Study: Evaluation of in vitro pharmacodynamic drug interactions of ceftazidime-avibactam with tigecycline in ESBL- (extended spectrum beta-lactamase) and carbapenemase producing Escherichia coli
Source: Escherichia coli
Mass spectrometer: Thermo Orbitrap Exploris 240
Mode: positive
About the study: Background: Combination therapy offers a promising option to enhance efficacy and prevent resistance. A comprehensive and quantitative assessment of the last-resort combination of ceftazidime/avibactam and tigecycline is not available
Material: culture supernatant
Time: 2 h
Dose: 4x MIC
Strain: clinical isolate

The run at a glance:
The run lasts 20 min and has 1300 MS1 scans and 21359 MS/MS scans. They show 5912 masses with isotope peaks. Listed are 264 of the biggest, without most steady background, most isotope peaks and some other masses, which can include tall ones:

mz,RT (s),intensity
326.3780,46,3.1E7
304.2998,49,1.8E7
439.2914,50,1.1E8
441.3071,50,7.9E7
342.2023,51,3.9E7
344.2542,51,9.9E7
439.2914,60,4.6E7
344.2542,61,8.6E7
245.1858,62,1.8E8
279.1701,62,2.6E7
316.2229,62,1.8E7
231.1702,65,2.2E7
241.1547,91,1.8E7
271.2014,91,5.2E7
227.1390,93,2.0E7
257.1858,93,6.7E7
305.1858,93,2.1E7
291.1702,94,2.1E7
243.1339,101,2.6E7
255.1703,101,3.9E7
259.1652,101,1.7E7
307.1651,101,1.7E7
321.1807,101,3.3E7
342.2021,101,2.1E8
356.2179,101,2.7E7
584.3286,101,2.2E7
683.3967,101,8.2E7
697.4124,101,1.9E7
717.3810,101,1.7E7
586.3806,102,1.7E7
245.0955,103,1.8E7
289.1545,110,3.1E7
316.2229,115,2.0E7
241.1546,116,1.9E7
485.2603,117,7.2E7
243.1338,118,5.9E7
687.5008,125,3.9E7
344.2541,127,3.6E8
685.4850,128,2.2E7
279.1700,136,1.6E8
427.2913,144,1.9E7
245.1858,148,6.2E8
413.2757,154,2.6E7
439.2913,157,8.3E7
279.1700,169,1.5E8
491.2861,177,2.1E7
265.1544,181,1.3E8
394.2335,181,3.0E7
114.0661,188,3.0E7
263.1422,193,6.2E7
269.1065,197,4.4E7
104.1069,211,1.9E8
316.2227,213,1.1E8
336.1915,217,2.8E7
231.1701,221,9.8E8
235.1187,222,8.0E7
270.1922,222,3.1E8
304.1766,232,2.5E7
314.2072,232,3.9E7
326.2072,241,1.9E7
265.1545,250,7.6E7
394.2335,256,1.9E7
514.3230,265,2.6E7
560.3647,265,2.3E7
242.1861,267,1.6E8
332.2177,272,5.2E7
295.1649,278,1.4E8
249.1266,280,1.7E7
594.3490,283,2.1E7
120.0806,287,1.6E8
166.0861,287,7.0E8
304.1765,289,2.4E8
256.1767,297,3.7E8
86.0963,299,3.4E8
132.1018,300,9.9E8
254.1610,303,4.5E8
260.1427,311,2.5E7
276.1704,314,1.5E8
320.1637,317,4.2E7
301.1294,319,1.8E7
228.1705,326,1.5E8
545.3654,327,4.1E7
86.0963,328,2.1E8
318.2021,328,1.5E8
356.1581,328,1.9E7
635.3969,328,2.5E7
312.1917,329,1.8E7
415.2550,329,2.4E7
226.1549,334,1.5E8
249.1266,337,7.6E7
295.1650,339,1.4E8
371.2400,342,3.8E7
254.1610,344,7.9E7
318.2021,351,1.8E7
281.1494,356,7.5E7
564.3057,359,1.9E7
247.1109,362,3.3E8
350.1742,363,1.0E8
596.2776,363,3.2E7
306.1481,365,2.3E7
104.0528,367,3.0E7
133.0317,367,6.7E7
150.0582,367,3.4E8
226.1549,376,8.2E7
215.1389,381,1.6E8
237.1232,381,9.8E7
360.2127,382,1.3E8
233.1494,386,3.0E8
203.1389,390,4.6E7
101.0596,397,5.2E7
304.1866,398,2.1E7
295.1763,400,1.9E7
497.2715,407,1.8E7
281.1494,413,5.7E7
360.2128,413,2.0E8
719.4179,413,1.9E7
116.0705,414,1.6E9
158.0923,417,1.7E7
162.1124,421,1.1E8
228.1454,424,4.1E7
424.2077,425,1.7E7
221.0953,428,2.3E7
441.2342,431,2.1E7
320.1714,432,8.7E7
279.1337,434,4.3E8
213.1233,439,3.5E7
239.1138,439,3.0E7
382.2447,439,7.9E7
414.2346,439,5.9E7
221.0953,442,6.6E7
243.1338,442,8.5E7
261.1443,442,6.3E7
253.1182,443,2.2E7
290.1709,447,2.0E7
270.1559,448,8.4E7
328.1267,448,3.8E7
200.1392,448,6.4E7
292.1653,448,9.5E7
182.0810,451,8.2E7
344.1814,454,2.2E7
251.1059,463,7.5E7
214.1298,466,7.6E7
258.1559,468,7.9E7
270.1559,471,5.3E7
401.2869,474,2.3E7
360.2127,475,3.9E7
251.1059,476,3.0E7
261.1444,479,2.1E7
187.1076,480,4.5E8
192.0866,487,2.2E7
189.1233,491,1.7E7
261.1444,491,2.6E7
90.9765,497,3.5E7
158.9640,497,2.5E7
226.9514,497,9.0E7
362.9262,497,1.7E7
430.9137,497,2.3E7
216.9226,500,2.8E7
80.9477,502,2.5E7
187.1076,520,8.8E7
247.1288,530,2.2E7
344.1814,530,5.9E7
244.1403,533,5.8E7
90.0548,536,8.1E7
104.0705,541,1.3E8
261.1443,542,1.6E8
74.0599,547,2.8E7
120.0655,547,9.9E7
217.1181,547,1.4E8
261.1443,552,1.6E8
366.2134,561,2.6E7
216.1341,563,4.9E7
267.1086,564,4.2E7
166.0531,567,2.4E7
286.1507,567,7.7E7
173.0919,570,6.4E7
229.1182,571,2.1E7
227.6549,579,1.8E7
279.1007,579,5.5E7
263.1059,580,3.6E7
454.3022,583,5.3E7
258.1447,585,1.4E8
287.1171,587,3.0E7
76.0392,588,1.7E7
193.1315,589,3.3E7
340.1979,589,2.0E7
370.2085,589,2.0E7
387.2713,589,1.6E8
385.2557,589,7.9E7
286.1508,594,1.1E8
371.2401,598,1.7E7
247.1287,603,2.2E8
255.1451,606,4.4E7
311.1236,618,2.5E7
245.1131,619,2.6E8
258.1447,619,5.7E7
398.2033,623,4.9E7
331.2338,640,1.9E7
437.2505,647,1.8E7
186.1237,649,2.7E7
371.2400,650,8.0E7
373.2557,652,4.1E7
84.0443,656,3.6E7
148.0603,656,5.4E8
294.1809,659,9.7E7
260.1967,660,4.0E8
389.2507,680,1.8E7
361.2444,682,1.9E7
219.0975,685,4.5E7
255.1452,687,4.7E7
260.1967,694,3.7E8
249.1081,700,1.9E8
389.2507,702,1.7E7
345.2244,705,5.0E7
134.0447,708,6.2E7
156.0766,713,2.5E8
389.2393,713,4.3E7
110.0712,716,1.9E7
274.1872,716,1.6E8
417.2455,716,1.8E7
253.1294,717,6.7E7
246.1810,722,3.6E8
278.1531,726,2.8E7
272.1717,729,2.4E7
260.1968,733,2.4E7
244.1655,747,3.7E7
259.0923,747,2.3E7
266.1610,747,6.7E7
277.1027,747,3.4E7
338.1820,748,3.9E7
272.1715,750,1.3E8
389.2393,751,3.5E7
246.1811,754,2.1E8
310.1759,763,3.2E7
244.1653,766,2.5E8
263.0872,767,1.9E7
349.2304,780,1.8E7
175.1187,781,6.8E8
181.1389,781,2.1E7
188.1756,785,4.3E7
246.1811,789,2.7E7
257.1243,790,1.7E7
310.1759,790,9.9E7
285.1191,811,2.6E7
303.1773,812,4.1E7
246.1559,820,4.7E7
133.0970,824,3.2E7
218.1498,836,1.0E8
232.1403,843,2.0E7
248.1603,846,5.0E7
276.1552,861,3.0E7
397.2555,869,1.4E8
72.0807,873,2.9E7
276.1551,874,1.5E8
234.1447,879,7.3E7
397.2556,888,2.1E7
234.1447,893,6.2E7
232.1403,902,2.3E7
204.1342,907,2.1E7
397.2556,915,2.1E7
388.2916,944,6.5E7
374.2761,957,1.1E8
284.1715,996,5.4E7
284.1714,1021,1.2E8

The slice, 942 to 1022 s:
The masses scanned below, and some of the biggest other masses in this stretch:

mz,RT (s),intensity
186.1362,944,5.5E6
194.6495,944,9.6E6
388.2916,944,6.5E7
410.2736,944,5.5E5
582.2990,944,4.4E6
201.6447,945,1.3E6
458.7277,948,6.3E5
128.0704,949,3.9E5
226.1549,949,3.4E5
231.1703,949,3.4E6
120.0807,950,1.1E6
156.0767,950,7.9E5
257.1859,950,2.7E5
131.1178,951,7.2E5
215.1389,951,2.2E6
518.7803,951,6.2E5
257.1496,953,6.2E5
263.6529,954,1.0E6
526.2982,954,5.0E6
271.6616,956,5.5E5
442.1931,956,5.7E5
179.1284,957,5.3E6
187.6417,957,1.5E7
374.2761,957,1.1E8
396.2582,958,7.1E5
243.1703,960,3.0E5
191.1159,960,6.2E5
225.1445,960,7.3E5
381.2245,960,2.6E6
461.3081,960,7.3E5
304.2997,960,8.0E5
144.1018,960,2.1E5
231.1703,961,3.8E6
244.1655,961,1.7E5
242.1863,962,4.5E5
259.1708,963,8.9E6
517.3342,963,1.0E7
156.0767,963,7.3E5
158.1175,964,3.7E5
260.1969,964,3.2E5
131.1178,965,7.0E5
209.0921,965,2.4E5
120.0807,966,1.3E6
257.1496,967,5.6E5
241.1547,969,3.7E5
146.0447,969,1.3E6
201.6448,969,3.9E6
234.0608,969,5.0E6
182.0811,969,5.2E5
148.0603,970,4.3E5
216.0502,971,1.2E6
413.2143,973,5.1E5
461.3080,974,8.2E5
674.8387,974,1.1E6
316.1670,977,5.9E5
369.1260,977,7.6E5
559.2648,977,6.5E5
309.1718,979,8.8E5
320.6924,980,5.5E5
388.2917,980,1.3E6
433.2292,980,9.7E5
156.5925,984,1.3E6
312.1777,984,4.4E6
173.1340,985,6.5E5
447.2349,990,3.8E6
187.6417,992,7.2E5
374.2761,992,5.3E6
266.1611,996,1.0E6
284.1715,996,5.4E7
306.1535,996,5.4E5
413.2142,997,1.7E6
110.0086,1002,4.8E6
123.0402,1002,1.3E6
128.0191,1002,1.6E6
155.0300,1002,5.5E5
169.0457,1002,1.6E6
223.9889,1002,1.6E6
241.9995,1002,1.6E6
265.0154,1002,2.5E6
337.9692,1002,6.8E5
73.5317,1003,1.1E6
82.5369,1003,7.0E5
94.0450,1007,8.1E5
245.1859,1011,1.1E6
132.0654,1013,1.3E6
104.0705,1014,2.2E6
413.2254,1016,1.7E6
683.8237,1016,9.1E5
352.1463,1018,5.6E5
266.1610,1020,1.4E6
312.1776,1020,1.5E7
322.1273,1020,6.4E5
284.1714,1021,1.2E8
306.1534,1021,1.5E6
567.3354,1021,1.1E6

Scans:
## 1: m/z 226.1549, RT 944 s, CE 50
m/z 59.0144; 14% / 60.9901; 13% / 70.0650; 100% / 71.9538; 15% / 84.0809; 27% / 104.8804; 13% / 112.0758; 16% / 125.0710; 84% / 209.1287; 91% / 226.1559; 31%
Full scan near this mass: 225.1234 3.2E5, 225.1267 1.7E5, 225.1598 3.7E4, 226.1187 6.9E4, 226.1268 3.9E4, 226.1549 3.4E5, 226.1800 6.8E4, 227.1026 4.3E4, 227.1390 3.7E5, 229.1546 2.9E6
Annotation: Likely formula C11H19N3O2 ([M+H]+, ion C11H20N3O2+). Class: Carboxylic acids and derivatives.
Assigned peaks: 226.1559 = precursor; 209.1287 = C11H17N2O2+ (NH3 lost); 125.0710 = C6H9N2O+; 112.0758 = C6H10NO+; 84.0809 = C5H10N+; 70.0650 = C4H8N+

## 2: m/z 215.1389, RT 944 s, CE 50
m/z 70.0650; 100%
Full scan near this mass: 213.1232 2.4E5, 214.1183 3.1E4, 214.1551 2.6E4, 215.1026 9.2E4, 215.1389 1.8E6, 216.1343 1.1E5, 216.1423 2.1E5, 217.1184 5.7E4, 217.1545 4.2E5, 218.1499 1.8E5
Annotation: Ion formula C10H19N2O3+; adduct and structure open. Class: Carboxylic acids and derivatives. Possibly formed in the source.
Assigned peaks: 70.0650 = C4H8N+

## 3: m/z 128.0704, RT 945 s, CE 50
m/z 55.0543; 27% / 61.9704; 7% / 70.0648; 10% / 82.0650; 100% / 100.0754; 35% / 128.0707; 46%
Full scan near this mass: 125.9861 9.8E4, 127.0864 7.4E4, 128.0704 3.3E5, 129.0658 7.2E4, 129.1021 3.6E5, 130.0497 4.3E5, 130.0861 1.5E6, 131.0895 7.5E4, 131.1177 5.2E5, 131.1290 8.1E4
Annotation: Ion formula C6H10NO2+; adduct and structure open.
Assigned peaks: 128.0707 = precursor; 100.0754 = C5H10NO+ (CO lost); 82.0650 = C5H8N+ (CH2O2 lost); 70.0648 = C4H8N+ (C2H2O2 lost); 55.0543 = C4H7+ (C2H3NO2 lost)
Possible structures (probability): O=C(O)C1=NCCCC1 as [M+H]+ (31%); Isoguvacine, O=C(O)C1=CCNCC1 as [M+H]+ (7%); O=C(O)C1CCC(O)CN1 as [M+H-H2O]+ (4%); 4-Methylene-proline, C=C1CNC(C(=O)O)C1 as [M+H]+ (4%); none of these (54%)

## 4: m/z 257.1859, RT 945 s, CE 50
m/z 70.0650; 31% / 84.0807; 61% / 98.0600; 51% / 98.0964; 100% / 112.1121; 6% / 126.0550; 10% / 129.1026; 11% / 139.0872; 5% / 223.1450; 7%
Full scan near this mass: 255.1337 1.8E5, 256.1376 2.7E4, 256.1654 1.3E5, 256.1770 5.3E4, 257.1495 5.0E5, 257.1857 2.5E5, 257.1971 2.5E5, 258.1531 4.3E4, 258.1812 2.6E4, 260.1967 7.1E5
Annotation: Ion formula C13H25N2O3+; adduct and structure open. Class: Carboxylic acids and derivatives.
Assigned peaks: 139.0872 = C7H11N2O+; 129.1026 = C6H13N2O+; 126.0550 = C6H8NO2+; 112.1121 = C7H14N+; 98.0964 = C6H12N+; 98.0600 = C5H8NO+; 84.0807 = C5H10N+; 70.0650 = C4H8N+

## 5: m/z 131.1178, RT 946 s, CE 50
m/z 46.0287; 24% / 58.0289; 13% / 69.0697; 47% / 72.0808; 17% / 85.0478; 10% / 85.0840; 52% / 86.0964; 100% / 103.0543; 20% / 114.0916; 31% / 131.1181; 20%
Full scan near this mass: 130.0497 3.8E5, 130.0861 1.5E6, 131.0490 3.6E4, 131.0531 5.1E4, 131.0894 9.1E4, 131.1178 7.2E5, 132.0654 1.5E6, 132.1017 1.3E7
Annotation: Likely formula C6H14N2O ([M+H]+, ion C6H15N2O+). Class: Carboxylic acids and derivatives.
Assigned peaks: 131.1181 = precursor; 114.0916 = C6H12NO+ (NH3 lost); 86.0964 = C5H12N+ (CH3NO lost); 72.0808 = C4H10N+ (C2H5NO lost); 69.0697 = C5H9+ (CH6N2O lost); 58.0289 = C2H4NO+ (C4H11N lost); 46.0287 = CH4NO+ (C5H11N lost)
Possible structures for C6H14N2O [M+H]+ (probability): N-(5-aminopentyl)formamide, NCCCCCNC=O (45%); none of these (55%)

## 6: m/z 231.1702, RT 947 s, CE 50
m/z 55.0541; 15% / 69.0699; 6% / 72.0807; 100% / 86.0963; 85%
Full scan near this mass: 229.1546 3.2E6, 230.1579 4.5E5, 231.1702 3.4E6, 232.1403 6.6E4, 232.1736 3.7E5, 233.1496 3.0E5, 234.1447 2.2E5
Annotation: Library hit: ValylIsoleucine; C11H22N2O3; [M+H]+; CCC(C)C(NC(=O)C(N)C(C)C)C(=O)O. A positional isomer or stereoisomer could give the same spectrum.
Assigned peaks: 86.0963 = C5H12N+; 72.0807 = C4H10N+; 55.0541 = C4H7+

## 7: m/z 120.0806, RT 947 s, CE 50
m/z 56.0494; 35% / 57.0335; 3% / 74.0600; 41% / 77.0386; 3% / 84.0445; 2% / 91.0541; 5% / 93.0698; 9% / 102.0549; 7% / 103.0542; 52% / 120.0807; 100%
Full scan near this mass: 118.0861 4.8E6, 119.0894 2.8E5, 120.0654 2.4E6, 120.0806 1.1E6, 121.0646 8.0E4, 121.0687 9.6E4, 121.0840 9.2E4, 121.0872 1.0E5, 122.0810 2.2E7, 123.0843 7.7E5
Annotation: Ion formula C8H10N+; adduct and structure open. Possibly formed in the source.
Assigned peaks: 120.0807 = precursor; 103.0542 = C8H7+ (NH3 lost); 93.0698 = C7H9+ (HCN lost); 91.0541 = C7H7+ (CH3N lost); 77.0386 = C6H5+ (C2H5N lost); 56.0494 = C3H6N+ (C5H4 lost)

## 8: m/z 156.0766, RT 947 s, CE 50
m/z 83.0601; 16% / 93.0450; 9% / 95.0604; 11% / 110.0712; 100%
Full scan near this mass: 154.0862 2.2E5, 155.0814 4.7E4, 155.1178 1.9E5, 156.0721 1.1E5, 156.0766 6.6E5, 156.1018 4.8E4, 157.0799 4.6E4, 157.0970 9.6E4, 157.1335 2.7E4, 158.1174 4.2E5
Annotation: Level 2: histidine | C6H9N3O2 | [M+H]+ | NC(Cc1cnc[nH]1)C(=O)O.
Assigned peaks: 110.0712 = C5H8N3+ histidine immonium; 95.0604 = C5H7N2+ (CH3NO2 lost); 93.0450 = C5H5N2+ (CH5NO2 lost); 83.0601 = C4H7N2+ (*Cc1cnc[nH]1)

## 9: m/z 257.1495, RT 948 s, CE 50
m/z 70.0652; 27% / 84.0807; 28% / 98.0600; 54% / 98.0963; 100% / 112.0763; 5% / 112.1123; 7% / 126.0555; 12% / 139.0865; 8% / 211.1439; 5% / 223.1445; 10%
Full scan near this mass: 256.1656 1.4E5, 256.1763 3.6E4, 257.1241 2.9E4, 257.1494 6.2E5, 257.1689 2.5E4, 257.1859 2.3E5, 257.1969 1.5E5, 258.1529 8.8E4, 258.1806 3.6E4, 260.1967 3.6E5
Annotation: Likely formula C12H20N2O4 ([M+H]+, ion C12H21N2O4+). Class: Carboxylic acids and derivatives.
Assigned peaks: 211.1439 = C11H19N2O2+ (CH2O2 lost); 139.0865 = C7H11N2O+; 126.0555 = C6H8NO2+; 112.1123 = C7H14N+; 112.0763 = C6H10NO+; 98.0963 = C6H12N+; 98.0600 = C5H8NO+; 84.0807 = C5H10N+; 70.0652 = C4H8N+
Possible structures for C12H20N2O4 [M+H]+ (probability): CCC(C)C(NC(=O)CN1CCCC1=O)C(=O)O (10%); CC(C)CC(NC(=O)C1CCCN1C=O)C(=O)O (in silico) (6%); CCC(C)C(NC(=O)C1CCCN1C=O)C(=O)O (in silico) (5%); CC(C)CC(NC(=O)CN1CCCC1=O)C(=O)O (3%); none of these (76%)

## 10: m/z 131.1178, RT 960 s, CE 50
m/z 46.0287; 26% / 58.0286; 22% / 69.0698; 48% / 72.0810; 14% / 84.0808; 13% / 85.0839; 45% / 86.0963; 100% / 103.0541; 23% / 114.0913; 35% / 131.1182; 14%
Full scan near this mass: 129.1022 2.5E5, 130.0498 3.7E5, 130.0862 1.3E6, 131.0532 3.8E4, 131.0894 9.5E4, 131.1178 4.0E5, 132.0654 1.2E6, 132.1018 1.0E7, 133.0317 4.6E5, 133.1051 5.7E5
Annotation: Likely formula C6H14N2O ([M+H]+, ion C6H15N2O+). Class: Carboxylic acids and derivatives.
Assigned peaks: 131.1182 = precursor; 114.0913 = C6H12NO+ (NH3 lost); 86.0963 = C5H12N+ (CH3NO lost); 84.0808 = C5H10N+ (CH5NO lost); 72.0810 = C4H10N+ (C2H5NO lost); 69.0698 = C5H9+ (CH6N2O lost); 58.0286 = C2H4NO+ (C4H11N lost); 46.0287 = CH4NO+ (C5H11N lost)
Possible structures for C6H14N2O [M+H]+ (probability): N-(5-aminopentyl)formamide, NCCCCCNC=O (45%); none of these (55%)

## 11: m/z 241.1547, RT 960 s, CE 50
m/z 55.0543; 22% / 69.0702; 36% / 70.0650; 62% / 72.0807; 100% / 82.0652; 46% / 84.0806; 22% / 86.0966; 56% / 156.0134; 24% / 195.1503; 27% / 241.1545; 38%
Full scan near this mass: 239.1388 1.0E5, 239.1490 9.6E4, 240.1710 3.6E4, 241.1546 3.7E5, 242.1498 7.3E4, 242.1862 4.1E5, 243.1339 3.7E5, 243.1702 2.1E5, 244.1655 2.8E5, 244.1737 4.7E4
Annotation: Ion formula C12H21N2O3+; adduct and structure open. Class: Carboxylic acids and derivatives.
Assigned peaks: 241.1545 = precursor; 86.0966 = C5H12N+; 84.0806 = C5H10N+; 82.0652 = C5H8N+; 72.0807 = C4H10N+; 70.0650 = C4H8N+; 69.0702 = C5H9+; 55.0543 = C4H7+

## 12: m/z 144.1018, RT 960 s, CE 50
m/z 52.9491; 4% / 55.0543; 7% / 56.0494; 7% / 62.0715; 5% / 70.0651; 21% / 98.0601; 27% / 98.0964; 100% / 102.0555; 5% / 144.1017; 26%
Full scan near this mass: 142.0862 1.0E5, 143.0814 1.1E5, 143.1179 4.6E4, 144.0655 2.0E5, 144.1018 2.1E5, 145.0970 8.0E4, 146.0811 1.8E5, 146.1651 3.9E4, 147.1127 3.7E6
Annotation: Ion formula C7H14NO2+; adduct and structure open.
Assigned peaks: 144.1017 = precursor; 102.0555 = C4H8NO2+ (C3H6 lost); 98.0964 = C6H12N+ (CH2O2 lost); 98.0601 = C5H8NO+ (C2H6O lost); 70.0651 = C4H8N+ (C3H6O2 lost); 56.0494 = C3H6N+ (C4H8O2 lost); 55.0543 = C4H7+ (C3H7NO2 lost)

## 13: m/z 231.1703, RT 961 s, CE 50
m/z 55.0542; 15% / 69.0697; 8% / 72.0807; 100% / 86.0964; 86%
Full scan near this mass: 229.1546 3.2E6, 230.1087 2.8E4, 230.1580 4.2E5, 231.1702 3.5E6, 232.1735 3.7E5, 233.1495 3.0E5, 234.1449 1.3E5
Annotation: Putatively ValylIsoleucine (C11H22N2O3, [M+H]+): C(C)(CC)C(NC(=O)C(N)C(C)C)C(=O)O A positional isomer or stereoisomer could give the same spectrum.
Assigned peaks: 86.0964 = C5H12N+; 72.0807 = C4H10N+; 55.0542 = C4H7+

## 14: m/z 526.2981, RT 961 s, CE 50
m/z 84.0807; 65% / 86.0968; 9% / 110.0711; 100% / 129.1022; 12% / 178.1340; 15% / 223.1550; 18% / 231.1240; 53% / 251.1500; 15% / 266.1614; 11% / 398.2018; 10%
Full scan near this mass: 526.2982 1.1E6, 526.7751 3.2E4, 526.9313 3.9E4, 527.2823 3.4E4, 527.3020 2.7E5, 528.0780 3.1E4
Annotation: Likely formula C23H39N7O7 ([M+H]+, ion C23H40N7O7+). Class: Polypeptides.
Assigned peaks: 266.1614 = C12H20N5O2+; 251.1500 = C12H19N4O2+; 231.1240 = C12H15N4O+; 223.1550 = C11H19N4O+; 178.1340 = C10H16N3+; 129.1022 = C6H13N2O+; 110.0711 = C5H8N3+; 86.0968 = C5H12N+; 84.0807 = C5H10N+
Possible structures for C23H39N7O7 [M+H]+ (probability): CCC(C)C(NC(=O)C(Cc1cnc[nH]1)NC(=O)C(N)CCCCN)C(=O)NC(CCC(=O)O)C(=O)O (in silico) (9%); CC(C)CC(NC(=O)C(Cc1cnc[nH]1)NC(=O)C(N)CCCCN)C(=O)NC(CCC(=O)O)C(=O)O (in silico) (8%); none of these (83%)

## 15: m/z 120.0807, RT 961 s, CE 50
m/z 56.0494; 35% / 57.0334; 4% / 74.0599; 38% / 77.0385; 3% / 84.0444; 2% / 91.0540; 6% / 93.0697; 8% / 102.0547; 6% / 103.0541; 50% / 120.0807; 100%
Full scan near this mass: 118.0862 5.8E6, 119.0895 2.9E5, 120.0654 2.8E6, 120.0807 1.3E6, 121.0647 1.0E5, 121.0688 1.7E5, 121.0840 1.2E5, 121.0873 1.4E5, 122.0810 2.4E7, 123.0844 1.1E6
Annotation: Ion formula C8H10N+; adduct and structure open. Possibly formed in the source.
Assigned peaks: 120.0807 = precursor; 103.0541 = C8H7+ (NH3 lost); 93.0697 = C7H9+ (HCN lost); 91.0540 = C7H7+ (CH3N lost); 77.0385 = C6H5+ (C2H5N lost); 56.0494 = C3H6N+ (C5H4 lost)

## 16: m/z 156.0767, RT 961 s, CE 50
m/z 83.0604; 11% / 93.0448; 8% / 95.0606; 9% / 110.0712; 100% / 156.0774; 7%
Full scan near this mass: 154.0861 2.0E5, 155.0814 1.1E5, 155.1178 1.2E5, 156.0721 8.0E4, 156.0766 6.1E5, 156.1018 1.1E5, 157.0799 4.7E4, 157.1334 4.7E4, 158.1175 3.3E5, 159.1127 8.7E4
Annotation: Level 2: histidine | C6H9N3O2 | [M+H]+ | NC(Cc1cnc[nH]1)C(=O)O. Class: Organic acids and derivatives > Carboxylic acids and derivatives.
Assigned peaks: 156.0774 = precursor; 110.0712 = C5H8N3+ histidine immonium; 95.0606 = C5H7N2+ (CH3NO2 lost); 93.0448 = C5H5N2+ (CH5NO2 lost); 83.0604 = C4H7N2+ (*Cc1cnc[nH]1)

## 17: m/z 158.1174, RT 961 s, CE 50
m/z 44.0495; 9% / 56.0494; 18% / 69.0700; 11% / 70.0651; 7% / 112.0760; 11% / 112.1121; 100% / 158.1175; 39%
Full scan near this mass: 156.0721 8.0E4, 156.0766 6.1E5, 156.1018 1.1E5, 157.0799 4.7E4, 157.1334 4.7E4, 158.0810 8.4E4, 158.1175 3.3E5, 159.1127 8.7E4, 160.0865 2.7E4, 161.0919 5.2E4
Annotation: Likely formula C8H15NO2 ([M+H]+, ion C8H16NO2+). Class: Carboxylic acids and derivatives.
Assigned peaks: 158.1175 = precursor; 112.1121 = C7H14N+ (CH2O2 lost); 112.0760 = C6H10NO+ (C2H6O lost); 70.0651 = C4H8N+ (C4H8O2 lost); 69.0700 = C5H9+ (C3H7NO2 lost); 56.0494 = C3H6N+; 44.0495 = C2H6N+
Possible structures for C8H15NO2 [M+H]+ (probability): 2-(ethenylamino)-4-methylpentanoic acid, C=CNC(CC(C)C)C(=O)O (19%); 2-methyl-4-(2-methylpropyl)-1,3-oxazolidin-5-one, CC(C)CC1NC(C)OC1=O (9%); 2-(pentylideneamino)propanoic acid, CCCCC=NC(C)C(=O)O (6%); C=CNC(C(=O)O)C(C)CC (in silico) (5%); none of these (61%)

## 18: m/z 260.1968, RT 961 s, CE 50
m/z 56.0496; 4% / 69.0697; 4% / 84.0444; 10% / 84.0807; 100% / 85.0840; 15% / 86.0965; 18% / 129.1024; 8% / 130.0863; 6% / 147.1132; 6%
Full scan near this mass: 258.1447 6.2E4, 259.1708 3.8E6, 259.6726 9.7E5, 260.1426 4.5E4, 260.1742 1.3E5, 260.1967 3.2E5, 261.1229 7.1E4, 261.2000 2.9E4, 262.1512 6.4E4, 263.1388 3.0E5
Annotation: Likely formula C12H25N3O3 ([M+H]+, ion C12H26N3O3+). Class: Carboxylic acids and derivatives.
Assigned peaks: 147.1132 = C6H15N2O2+; 130.0863 = C6H12NO2+; 129.1024 = C6H13N2O+; 86.0965 = C5H12N+; 84.0807 = C5H10N+; 84.0444 = C4H6NO+; 69.0697 = C5H9+; 56.0496 = C3H6N+

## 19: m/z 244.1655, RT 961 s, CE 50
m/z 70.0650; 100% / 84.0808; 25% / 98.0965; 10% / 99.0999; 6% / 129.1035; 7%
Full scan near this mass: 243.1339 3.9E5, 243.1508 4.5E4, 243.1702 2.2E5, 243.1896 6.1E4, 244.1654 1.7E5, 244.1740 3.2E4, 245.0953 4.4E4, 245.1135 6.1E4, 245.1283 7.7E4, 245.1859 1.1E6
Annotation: Likely formula C11H21N3O3 ([M+H]+, ion C11H22N3O3+).
Assigned peaks: 98.0965 = C6H12N+; 84.0808 = C5H10N+; 70.0650 = C4H8N+
Possible structures for C11H21N3O3 [M+H]+ (probability): prolyllysine, NCCCCC(NC(=O)C1CCCN1)C(=O)O (13%); Lysylproline, NCCCCC(N)C(=O)N1CCCC1C(=O)O (4%); none of these (83%)

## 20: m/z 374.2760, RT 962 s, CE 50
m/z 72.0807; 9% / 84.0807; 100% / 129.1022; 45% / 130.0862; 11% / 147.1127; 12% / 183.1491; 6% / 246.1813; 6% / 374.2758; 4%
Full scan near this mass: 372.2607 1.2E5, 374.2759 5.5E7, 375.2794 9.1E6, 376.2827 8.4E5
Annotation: Ion formula C17H36N5O4+; adduct and structure open. Class: Polypeptides.
Assigned peaks: 374.2758 = precursor; 246.1813 = C11H24N3O3+; 183.1491 = C10H19N2O+; 147.1127 = C6H15N2O2+; 130.0862 = C6H12NO2+; 129.1022 = C6H13N2O+; 84.0807 = C5H10N+; 72.0807 = C4H10N+

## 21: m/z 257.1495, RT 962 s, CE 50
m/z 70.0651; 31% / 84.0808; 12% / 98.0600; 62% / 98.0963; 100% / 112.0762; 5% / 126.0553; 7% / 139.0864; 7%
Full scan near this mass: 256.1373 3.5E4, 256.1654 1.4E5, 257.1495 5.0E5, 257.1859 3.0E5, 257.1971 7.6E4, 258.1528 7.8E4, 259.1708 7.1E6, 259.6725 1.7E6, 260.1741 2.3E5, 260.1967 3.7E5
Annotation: Likely formula C12H20N2O4 ([M+H]+, ion C12H21N2O4+).
Assigned peaks: 139.0864 = C7H11N2O+; 126.0553 = C6H8NO2+; 112.0762 = C6H10NO+; 98.0963 = C6H12N+; 98.0600 = C5H8NO+; 84.0808 = C5H10N+; 70.0651 = C4H8N+
Possible structures for C12H20N2O4 [M+H]+ (probability): CCC(C)C(NC(=O)CN1CCCC1=O)C(=O)O (10%); CC(C)CC(NC(=O)C1CCCN1C=O)C(=O)O (in silico) (6%); CCC(C)C(NC(=O)C1CCCN1C=O)C(=O)O (in silico) (5%); CC(C)CC(NC(=O)CN1CCCC1=O)C(=O)O (3%); none of these (76%)

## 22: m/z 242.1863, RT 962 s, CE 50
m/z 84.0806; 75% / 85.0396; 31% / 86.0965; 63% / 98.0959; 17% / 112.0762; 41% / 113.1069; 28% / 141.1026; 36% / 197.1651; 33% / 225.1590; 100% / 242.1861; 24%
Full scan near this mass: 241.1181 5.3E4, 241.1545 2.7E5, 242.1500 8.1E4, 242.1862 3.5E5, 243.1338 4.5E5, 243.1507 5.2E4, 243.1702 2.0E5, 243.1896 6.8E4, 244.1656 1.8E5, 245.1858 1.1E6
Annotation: Likely formula C12H23N3O2 ([M+H]+, ion C12H24N3O2+).
Assigned peaks: 242.1861 = precursor; 225.1590 = C12H21N2O2+ (NH3 lost); 197.1651 = C11H21N2O+ (CH3NO lost); 141.1026 = C7H13N2O+; 113.1069 = C6H13N2+; 112.0762 = C6H10NO+; 98.0959 = C6H12N+; 86.0965 = C5H12N+; 85.0396 = C3H5N2O+; 84.0806 = C5H10N+
Possible structures for C12H23N3O2 [M+H]+ (probability): 3-(4-aminobutyl)-6-(2-methylpropyl)piperazine-2,5-dione, CC(C)CC1NC(=O)C(CCCCN)NC1=O (34%); 3-(4-aminobutyl)-6-[(2S)-butan-2-yl]piperazine-2,5-dione, CCC(C)C1NC(=O)C(CCCCN)NC1=O (in silico) (12%); none of these (54%)

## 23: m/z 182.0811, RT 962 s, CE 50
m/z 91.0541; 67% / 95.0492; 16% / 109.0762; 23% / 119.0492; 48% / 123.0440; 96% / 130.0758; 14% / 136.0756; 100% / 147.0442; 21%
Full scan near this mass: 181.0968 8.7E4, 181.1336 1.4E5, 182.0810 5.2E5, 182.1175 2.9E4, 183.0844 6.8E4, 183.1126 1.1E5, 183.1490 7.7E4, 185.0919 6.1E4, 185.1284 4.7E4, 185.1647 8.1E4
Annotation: C9H11NO3, seen as [M+H]+. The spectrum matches Tyrosine, NC(Cc1ccc(O)cc1)C(=O)O (MSI level 2). Compound class: Organic acids and derivatives / Carboxylic acids and derivatives.
Assigned peaks: 147.0442 = C9H7O2+ (H2O + NH3 lost); 136.0756 = C8H10NO+ tyrosine immonium; 123.0440 = C7H7O2+ (C2H5NO lost); 119.0492 = C8H7O+ (CH5NO2 lost); 95.0492 = C6H7O+ (*c1ccc(O)cc1); 91.0541 = C7H7+ benzyl/tropylium

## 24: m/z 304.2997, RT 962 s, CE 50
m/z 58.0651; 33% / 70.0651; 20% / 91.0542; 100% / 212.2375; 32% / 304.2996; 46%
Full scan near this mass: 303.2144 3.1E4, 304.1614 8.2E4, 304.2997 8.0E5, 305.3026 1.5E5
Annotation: Ion formula C21H38N+; adduct and structure open.
Assigned peaks: 304.2996 = precursor; 212.2375 = C14H30N+ (C7H8 lost); 91.0542 = C7H7+; 70.0651 = C4H8N+; 58.0651 = C3H8N+

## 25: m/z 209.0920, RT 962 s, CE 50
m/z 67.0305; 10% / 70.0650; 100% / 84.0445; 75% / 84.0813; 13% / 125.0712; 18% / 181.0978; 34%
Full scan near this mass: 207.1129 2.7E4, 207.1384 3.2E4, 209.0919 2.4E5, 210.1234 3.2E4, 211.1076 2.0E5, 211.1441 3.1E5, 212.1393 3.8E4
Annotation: Ion formula C10H13N2O3+; adduct and structure open. Class: Carboxylic acids and derivatives.
Assigned peaks: 181.0978 = C9H13N2O2+ (CO lost); 125.0712 = C6H9N2O+ (C4H4O2 lost); 84.0813 = C5H10N+; 84.0445 = C4H6NO+; 70.0650 = C4H8N+
Possible structures (probability): 1,7-diazatricyclo[7.3.0.03,7]dodecane-2,6,8-trione, O=C1C2CCC(=O)N2C(=O)C2CCCN12 as [M+H]+ (21%); Cyclo(Pro-Glu), O=C(O)CCC1NC(=O)C2CCCN2C1=O as [M+H-H2O]+ (10%); PyroGlu-Pro, O=C1CCC(C(=O)N2CCCC2C(=O)O)N1 as [M+H-H2O]+ (6%); none of these (63%)

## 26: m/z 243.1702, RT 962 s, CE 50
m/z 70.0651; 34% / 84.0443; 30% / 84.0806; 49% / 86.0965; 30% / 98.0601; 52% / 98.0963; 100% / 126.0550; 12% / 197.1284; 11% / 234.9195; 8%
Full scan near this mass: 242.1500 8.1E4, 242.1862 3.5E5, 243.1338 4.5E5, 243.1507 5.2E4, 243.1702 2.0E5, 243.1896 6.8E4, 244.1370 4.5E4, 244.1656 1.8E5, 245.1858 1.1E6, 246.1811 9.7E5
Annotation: Ion formula C12H23N2O3+; adduct and structure open.
Assigned peaks: 197.1284 = C10H17N2O2+ (C2H6O lost); 126.0550 = C6H8NO2+; 98.0963 = C6H12N+; 98.0601 = C5H8NO+; 86.0965 = C5H12N+; 84.0806 = C5H10N+; 84.0443 = C4H6NO+; 70.0651 = C4H8N+

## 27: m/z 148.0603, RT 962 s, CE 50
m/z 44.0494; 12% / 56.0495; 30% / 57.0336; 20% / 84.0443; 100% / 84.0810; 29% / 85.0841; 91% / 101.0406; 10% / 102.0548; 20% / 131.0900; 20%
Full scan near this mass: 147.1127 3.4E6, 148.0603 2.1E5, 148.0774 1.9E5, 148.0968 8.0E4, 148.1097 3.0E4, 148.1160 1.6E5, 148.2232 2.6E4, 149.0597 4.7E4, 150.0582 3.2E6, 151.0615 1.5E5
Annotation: Ion formula C5H10NO4+; adduct and structure open. Class: Carboxylic acids and derivatives. Possibly formed in the source.
Assigned peaks: 102.0548 = C4H8NO2+ (CH2O2 lost); 84.0443 = C4H6NO+ (CH2O2 + H2O lost); 57.0336 = C3H5O+ (C2H5NO3 lost); 56.0495 = C3H6N+ (C2H4O4 lost); 44.0494 = C2H6N+

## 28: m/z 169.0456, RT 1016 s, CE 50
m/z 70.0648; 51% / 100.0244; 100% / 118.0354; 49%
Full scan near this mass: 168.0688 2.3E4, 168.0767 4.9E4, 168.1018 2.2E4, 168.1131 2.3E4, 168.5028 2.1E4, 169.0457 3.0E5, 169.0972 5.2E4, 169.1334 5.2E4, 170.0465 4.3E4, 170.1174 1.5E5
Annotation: Probably not a sample metabolite as such: magnesium adduct ion, MgC5H9N2O3+. This scan alone may not settle the call.

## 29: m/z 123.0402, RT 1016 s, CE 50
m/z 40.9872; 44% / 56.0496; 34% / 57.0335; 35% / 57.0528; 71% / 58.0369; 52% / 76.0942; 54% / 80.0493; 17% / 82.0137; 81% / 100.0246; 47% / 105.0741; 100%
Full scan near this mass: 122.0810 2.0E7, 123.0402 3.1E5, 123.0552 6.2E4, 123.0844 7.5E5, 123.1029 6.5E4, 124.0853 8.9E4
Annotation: Probably not a sample metabolite as such: magnesium adduct ion, MgC4H7N2O+. The spectrum may be mixed.

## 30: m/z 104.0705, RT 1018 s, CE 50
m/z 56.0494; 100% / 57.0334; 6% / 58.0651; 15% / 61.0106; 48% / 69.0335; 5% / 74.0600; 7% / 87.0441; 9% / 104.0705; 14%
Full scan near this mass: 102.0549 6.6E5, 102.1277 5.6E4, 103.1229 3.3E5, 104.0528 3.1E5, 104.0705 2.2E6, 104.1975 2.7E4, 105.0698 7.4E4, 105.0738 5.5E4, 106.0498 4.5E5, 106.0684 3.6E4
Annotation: Likely formula C4H9NO2 ([M+H]+, ion C4H10NO2+).
Assigned peaks: 104.0705 = precursor; 87.0441 = C4H7O2+ (NH3 lost); 74.0600 = C3H8NO+ (CH2O lost); 69.0335 = C4H5O+ (H2O + NH3 lost); 58.0651 = C3H8N+ (CH2O2 lost); 57.0334 = C3H5O+ (CH5NO lost); 56.0494 = C3H6N+ (CH4O2 lost)
Possible structures for C4H9NO2 [M+H]+ (probability): (3-aminooxetan-3-yl)methanol, NC1(CO)COC1 (11%); none of these (89%)

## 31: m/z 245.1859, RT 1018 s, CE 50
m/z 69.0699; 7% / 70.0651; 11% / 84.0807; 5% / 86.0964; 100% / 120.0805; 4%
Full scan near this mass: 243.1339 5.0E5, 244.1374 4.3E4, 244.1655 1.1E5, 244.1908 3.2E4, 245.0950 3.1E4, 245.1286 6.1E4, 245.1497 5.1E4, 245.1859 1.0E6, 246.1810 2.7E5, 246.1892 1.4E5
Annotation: Tentatively H-Leu-Ile-OH, CCC(C)C(NC(=O)C(N)CC(C)C)C(=O)O or a related isomer (C12H24N2O3, [M+H]+). Class: Carboxylic acids and derivatives.
Assigned peaks: 120.0805 = C8H10N+; 86.0964 = C5H12N+; 84.0807 = C5H10N+; 70.0651 = C4H8N+; 69.0699 = C5H9+

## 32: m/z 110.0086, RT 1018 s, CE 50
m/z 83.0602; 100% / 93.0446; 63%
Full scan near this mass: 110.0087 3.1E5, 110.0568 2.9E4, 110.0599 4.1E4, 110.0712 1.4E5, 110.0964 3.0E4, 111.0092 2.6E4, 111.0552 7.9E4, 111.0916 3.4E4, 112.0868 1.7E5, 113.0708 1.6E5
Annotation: Probably not a sample metabolite as such: magnesium adduct ion, MgC3H4NO2+. This scan alone may not settle the call.

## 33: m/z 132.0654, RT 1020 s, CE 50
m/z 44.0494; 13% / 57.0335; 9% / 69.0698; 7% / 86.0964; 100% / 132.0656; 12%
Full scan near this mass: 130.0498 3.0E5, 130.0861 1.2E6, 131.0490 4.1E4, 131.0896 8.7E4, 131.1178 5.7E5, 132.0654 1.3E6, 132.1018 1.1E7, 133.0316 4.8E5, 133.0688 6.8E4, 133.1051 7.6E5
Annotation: Ion formula C5H10NO3+; adduct and structure open. Some main peaks are unassigned, so the spectrum may be mixed. The spectrum may be mixed.

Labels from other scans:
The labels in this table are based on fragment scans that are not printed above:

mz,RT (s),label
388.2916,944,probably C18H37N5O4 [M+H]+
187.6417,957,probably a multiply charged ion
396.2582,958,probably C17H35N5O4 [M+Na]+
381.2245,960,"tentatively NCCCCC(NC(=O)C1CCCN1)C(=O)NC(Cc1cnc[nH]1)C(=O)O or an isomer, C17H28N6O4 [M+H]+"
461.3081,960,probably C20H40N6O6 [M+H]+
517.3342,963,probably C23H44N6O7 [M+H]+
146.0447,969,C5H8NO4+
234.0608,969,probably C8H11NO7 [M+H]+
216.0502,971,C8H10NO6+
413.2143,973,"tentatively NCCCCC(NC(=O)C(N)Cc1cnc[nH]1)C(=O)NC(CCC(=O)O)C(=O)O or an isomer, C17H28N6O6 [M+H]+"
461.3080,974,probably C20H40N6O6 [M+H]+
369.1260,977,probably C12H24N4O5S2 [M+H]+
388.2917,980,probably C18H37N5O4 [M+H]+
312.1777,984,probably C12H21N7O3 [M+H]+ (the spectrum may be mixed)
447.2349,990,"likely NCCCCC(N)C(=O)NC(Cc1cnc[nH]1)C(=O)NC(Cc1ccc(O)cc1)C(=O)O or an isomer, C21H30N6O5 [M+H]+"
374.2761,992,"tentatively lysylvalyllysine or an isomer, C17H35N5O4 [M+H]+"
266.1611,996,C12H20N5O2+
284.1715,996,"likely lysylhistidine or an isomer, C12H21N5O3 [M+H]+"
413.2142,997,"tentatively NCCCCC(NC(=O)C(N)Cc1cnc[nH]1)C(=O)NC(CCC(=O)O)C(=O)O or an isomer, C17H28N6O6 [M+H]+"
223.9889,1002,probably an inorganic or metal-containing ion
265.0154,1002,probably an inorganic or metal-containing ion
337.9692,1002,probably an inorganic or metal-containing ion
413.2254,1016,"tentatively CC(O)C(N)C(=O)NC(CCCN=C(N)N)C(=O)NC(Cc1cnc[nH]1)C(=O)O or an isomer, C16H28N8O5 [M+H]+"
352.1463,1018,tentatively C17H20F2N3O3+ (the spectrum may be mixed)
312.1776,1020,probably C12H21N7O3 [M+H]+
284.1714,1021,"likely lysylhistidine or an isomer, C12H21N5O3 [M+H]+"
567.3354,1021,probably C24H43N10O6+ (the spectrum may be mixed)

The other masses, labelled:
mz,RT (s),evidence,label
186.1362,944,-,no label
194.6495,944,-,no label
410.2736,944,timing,probably [M+Na]+ of the molecule that gives 388.2916 (C18H37N5O4)
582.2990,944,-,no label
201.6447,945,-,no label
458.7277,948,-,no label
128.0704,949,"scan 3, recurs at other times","C6H10NO2+ (perhaps background, or a peak's tail)"
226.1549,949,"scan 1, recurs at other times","probably C11H19N3O2 [M+H]+ (perhaps background, or a peak's tail)"
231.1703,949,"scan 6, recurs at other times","putatively ValylIsoleucine or an isomer, C11H22N2O3 [M+H]+ (perhaps background, or a peak's tail)"
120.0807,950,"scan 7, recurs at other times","C8H10N+ (perhaps background, or a peak's tail)"
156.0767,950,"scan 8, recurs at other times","putatively histidine, C6H9N3O2 [M+H]+ (perhaps background, or a peak's tail)"
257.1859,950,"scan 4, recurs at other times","C13H25N2O3+ (perhaps background, or a peak's tail)"
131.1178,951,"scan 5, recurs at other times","probably C6H14N2O [M+H]+ (perhaps background, or a peak's tail)"
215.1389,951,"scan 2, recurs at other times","C10H19N2O3+ (perhaps background, or a peak's tail)"
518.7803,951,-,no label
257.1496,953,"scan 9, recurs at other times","probably C12H20N2O4 [M+H]+ (perhaps background, or a peak's tail)"
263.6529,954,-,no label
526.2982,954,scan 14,probably C23H39N7O7 [M+H]+
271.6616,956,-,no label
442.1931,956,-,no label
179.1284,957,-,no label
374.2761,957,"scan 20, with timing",probably [M+H]+ of the molecule that gives 396.2582 (C17H35N5O4)
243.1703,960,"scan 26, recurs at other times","C12H23N2O3+ (perhaps background, or a peak's tail)"
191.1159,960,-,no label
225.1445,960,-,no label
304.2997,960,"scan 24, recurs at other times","C21H38N+ (perhaps background, or a peak's tail)"
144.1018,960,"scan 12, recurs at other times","C7H14NO2+ (perhaps background, or a peak's tail)"
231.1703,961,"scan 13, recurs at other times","putatively ValylIsoleucine or an isomer, C11H22N2O3 [M+H]+ (perhaps background, or a peak's tail)"
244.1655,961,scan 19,probably C11H21N3O3 [M+H]+
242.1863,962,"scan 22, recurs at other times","probably C12H23N3O2 [M+H]+ (perhaps background, or a peak's tail)"
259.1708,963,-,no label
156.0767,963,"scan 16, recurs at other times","putatively histidine, C6H9N3O2 [M+H]+ (perhaps background, or a peak's tail)"
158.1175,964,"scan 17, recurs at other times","probably C8H15NO2 [M+H]+ (perhaps background, or a peak's tail)"
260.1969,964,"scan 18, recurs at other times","probably C12H25N3O3 [M+H]+ (perhaps background, or a peak's tail)"
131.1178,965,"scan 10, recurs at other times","probably C6H14N2O [M+H]+ (perhaps background, or a peak's tail)"
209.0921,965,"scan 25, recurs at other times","C10H13N2O3+ (perhaps background, or a peak's tail)"
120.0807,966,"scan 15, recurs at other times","C8H10N+ (perhaps background, or a peak's tail)"
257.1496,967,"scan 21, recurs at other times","probably C12H20N2O4 [M+H]+ (perhaps background, or a peak's tail)"
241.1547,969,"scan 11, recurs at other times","C12H21N2O3+ (perhaps background, or a peak's tail)"
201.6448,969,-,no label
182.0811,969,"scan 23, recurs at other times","putatively Tyrosine, C9H11NO3 [M+H]+ (perhaps background, or a peak's tail)"
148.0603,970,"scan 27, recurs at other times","C5H10NO4+ (perhaps background, or a peak's tail)"
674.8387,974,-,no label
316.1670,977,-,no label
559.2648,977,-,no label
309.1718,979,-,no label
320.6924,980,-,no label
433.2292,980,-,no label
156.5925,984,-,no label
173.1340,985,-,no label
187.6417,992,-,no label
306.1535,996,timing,probably [M+Na]+ of the molecule that gives 284.1715 (likely lysylhistidine or an isomer)
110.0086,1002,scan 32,probably a magnesium adduct ion
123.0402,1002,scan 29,probably a magnesium adduct ion
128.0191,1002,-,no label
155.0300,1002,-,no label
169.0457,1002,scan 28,probably a magnesium adduct ion
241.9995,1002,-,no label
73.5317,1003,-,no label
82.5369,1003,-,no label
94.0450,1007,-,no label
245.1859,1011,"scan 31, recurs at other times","tentatively H-Leu-Ile-OH or an isomer, C12H24N2O3 [M+H]+ (perhaps background, or a peak's tail)"
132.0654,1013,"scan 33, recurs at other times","probably C5H10NO3+ (the spectrum may be mixed) (perhaps background, or a peak's tail)"
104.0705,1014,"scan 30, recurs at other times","probably C4H9NO2 [M+H]+ (perhaps background, or a peak's tail)"
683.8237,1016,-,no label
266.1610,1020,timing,probably [M+H-H2O]+ of the molecule that gives 284.1714 (likely lysylhistidine or an isomer)
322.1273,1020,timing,probably [M+K]+ of the molecule that gives 284.1714 (likely lysylhistidine or an isomer)
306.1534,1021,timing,probably [M+Na]+ of the molecule that gives 284.1714 (likely lysylhistidine or an isomer)

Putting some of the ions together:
- At 944 s, 2 masses probably come from one molecule, C18H37N5O4: 388.2916 [M+H]+ and 410.2736 [M+Na]+.
- At 958 s, 2 masses probably come from one molecule, C17H35N5O4: 396.2582 [M+Na]+ and 374.2761 [M+H]+.
- At 996 s, 2 masses probably come from one molecule, likely lysylhistidine or an isomer (C12H21N5O3): 284.1715 [M+H]+ and 306.1535 [M+Na]+.
- At 1021 s, 4 masses probably come from one molecule, likely lysylhistidine or an isomer (C12H21N5O3): 284.1714 [M+H]+, 306.1534 [M+Na]+, 322.1273 [M+K]+ and 266.1610 [M+H-H2O]+.